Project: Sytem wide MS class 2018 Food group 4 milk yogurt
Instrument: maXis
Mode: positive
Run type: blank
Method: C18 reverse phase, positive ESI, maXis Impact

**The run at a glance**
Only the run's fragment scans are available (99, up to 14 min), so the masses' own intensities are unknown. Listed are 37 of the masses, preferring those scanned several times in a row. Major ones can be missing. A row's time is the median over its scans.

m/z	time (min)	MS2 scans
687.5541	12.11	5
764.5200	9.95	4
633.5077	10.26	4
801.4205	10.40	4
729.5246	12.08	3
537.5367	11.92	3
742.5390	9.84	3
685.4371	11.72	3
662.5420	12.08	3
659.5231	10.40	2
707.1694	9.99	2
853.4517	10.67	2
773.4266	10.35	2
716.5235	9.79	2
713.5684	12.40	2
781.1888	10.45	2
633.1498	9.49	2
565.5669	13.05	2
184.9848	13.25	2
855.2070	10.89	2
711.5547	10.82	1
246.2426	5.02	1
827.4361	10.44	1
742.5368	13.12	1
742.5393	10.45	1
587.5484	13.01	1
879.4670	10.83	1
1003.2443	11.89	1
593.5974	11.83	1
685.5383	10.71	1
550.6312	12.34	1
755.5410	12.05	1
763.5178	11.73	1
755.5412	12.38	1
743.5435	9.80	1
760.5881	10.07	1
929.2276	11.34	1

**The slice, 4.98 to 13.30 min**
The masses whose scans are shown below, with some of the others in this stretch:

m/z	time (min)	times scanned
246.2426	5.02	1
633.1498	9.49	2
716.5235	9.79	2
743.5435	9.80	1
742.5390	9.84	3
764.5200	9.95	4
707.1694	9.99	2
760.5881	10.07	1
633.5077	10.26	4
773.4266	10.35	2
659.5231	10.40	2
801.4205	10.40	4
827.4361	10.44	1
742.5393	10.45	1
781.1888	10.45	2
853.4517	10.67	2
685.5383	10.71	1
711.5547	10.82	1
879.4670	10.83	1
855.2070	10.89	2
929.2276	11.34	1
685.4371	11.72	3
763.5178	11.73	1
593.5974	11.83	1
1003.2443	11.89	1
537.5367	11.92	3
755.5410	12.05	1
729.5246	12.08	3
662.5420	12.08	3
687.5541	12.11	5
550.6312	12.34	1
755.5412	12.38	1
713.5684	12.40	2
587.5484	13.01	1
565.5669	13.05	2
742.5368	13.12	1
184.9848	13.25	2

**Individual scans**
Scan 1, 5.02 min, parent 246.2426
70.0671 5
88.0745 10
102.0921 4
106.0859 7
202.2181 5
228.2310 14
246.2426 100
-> Ion formula C14H32NO2+; adduct and structure open. A better scan would help confirm this.

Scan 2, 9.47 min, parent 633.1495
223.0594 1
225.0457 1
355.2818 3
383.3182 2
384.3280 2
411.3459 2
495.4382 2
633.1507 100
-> Likely siloxane background ion. A better scan would help confirm this. (p = 0.93)

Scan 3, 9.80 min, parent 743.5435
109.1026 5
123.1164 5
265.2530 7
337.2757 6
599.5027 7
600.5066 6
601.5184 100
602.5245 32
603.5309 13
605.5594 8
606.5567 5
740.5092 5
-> Best ion formula, uncertain: C41H77NO8P+. The selected precursor is its M+1 isotope peak. (p = 0.74)

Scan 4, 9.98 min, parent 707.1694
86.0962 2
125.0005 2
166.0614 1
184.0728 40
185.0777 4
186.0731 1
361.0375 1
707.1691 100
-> Likely siloxane background ion. A better scan would help confirm this. (p = 0.93)

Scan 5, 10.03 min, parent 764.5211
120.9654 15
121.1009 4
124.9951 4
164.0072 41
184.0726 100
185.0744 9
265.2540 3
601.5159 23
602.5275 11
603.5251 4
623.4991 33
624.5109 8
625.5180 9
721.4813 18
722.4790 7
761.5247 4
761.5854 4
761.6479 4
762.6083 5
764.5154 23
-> Ion formula C41H76NNaO8P+; adduct and structure open. (p = 0.98). Likely class: Glycerophospholipids.
Peaks: 164.0072: C6H5NaO4+•; 601.5159: C37H70NaO4+; 623.4991: C39H68NaO4+; 721.4813: C39H71NaO8P+ (C2H5N lost); 764.5154: C41H76NNaO8P+ precursor

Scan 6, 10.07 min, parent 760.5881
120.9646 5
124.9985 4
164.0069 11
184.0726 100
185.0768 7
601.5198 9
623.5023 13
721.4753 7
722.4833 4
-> Level 3: PC 34:1 | C42H82NO8P | [M+H]+. Only the total of carbons and double bonds is known.
Peaks: 184.0726: C5H15NO4P+; 601.5198: C39H69O4+

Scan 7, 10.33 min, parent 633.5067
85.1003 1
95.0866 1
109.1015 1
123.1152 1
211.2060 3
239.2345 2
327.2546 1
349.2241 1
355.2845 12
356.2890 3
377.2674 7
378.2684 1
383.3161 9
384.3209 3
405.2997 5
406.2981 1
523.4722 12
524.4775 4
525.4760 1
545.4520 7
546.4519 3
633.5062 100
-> Ion C37H70NaO6+, likely [M+Na]+ of C37H70O6; structure open. (p = 1.00). Likely class: Glycerolipids.
Peaks: 85.1003: C6H13+; 109.1015: C8H13+; 211.2060: C14H27O+; 327.2546: C19H35O4+; 355.2845: C21H39O4+; 377.2674: C21H38NaO4+; 383.3161: C23H43O4+; 545.4520: C33H62NaO4+ (C4H8O2 lost); 633.5062: C37H70NaO6+ precursor

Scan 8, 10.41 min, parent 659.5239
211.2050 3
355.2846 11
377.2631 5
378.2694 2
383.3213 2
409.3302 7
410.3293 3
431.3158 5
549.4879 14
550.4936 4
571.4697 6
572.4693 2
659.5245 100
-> Best ion formula, uncertain: C39H72NaO6+.
Peaks: 211.2050: C14H27O+; 355.2846: C21H39O4+; 659.5245: C39H72NaO6+ precursor

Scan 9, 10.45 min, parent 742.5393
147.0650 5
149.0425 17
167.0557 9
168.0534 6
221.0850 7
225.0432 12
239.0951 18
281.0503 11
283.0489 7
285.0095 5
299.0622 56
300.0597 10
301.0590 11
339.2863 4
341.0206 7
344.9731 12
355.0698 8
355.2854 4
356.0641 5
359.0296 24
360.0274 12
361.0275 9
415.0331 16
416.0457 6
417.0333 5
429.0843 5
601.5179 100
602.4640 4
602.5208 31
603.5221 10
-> Fragments are those of a phosphatidylethanolamine. Mass fits PE 36:3, C41H76NO8P, as [M+H]+.
Peaks: 147.0650: C6H11O4+; 225.0432: C13H7NO3+•; 239.0951: C15H13NO2+•; 355.2854: C21H39O4+; 601.5179: C39H69O4+

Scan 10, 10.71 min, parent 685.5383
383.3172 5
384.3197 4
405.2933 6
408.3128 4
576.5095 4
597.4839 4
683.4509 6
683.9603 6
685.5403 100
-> Ion formula C41H74NaO6+; adduct and structure open. A better scan would help confirm this.

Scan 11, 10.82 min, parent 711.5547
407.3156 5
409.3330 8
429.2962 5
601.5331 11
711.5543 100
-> Best ion formula, uncertain: C43H76NaO6+.
Peaks: 407.3156: C25H43O4+; 409.3330: C25H45O4+; 429.2962: C25H42NaO4+; 601.5331: C41H70NaO+; 711.5543: C43H76NaO6+ precursor

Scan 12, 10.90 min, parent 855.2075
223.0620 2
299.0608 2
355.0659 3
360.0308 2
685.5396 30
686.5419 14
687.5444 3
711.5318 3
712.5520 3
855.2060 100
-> Likely siloxane background ion. A better scan would help confirm this. (p = 0.93)

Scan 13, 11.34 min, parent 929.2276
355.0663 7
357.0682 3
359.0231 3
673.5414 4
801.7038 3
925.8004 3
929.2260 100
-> Likely siloxane background ion. A better scan would help confirm this. (p = 0.93)

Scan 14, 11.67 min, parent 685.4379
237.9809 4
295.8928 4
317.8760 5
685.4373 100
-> Best ion formula, uncertain: C42H63NaO4P+. Another ion of the same compound would help confirm this.

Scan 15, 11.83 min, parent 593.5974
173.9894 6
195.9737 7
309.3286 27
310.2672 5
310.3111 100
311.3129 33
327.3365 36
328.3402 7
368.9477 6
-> Best ion formula, uncertain: C38H77N2O2+. This spectrum alone may not be enough to confirm it. (p = 0.79).
Structure candidates for C38H76N2O2 [M+H]+, most likely first: CCCCCCCCCCCCCCCCCC(=O)NCCNC(=O)CCCCCCCCCCCCCCCCC 0.52; N-(2-aminoethyl)-N-octadecanoyloctadecanamide, CCCCCCCCCCCCCCCCCC(=O)N(CCN)C(=O)CCCCCCCCCCCCCCCCC 0.03; none of these 0.45
Peaks: 310.3111: C20H40NO+; 327.3365: C20H43N2O+

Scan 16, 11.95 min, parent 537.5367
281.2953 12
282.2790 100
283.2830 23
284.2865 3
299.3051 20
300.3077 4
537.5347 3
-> Tentatively N-[2-(hexadecanoylamino)ethyl]hexadecanamide, CCCCCCCCCCCCCCCC(=O)NCCNC(=O)CCCCCCCCCCCCCCC or a related isomer (C34H68N2O2, [M+H]+). (p = 0.68). Likely class: Fatty Acyls.
Peaks: 281.2953: C18H37N2+; 282.2790: C18H36NO+; 299.3051: C18H39N2O+; 537.5347: C34H69N2O2+ precursor

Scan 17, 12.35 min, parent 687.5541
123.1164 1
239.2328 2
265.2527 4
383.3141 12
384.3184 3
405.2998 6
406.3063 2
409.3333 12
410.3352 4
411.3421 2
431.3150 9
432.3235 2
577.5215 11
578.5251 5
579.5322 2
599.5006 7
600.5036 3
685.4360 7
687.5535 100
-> Ion C41H76NaO6+, likely [M+Na]+ of C41H76O6; structure open. (p = 0.99). Likely class: Glycerolipids.
Peaks: 123.1164: C9H15+; 265.2527: C18H33O+; 405.2998: C25H41O4+; 409.3333: C25H45O4+; 431.3150: C25H44NaO4+; 577.5215: C37H69O4+; 599.5006: C37H68NaO4+ (C4H8O2 lost); 687.5535: C41H76NaO6+ precursor

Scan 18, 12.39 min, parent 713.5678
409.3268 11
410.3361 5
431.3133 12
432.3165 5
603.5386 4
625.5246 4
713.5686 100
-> Best ion formula, uncertain: C43H78NaO6+. A better scan would help confirm this.

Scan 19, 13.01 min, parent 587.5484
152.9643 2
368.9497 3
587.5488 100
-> Likely inorganic or metal-containing ion. A better scan would help confirm this. (p = 0.78)

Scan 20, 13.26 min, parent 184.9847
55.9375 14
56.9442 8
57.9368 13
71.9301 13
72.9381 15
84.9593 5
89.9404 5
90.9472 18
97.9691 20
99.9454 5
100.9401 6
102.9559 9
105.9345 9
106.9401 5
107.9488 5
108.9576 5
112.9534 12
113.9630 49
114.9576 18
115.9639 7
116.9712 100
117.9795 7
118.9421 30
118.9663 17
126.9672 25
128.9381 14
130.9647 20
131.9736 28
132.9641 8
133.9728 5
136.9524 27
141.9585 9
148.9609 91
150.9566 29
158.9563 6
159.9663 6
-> Likely inorganic or metal-containing ion. (p = 0.80)

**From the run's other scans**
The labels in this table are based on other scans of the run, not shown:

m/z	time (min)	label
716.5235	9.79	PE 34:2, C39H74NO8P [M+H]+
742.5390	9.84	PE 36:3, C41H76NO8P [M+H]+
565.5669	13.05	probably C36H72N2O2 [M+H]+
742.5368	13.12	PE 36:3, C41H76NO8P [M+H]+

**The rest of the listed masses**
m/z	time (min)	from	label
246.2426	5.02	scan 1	probably C14H32NO2+
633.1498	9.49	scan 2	probably a siloxane background ion
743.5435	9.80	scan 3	perhaps an isotope peak of C41H77NO8P+
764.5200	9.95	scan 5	C41H76NNaO8P+
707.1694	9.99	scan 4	probably a siloxane background ion
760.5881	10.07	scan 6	PC 34:1, C42H82NO8P [M+H]+
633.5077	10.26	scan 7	probably C37H70O6 [M+Na]+
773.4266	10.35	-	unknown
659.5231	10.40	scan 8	tentatively C39H72NaO6+
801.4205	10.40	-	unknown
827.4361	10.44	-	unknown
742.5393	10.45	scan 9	PE 36:3, C41H76NO8P [M+H]+
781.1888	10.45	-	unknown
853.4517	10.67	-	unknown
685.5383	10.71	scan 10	probably C41H74NaO6+
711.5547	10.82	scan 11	tentatively C43H76NaO6+
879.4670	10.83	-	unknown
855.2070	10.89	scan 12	probably a siloxane background ion
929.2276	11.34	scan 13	probably a siloxane background ion
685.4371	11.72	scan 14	tentatively C42H63NaO4P+
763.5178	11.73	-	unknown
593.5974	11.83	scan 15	tentatively C38H77N2O2+
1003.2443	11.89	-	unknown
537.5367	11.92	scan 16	tentatively N-[2-(hexadecanoylamino)ethyl]hexadecanamide or an isomer, C34H68N2O2 [M+H]+, usually a lab contaminant
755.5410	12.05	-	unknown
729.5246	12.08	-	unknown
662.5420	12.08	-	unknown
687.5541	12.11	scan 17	probably C41H76O6 [M+Na]+
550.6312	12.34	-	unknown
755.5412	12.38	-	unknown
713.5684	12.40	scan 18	tentatively C43H78NaO6+
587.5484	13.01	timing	probably [M+Na]+ of the molecule that gives 565.5669 (C36H72N2O2)
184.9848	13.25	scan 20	probably an inorganic or metal-containing ion

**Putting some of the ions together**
- At 13.05 min, 2 masses probably come from one molecule, C36H72N2O2: 565.5669 [M+H]+ and 587.5484 [M+Na]+.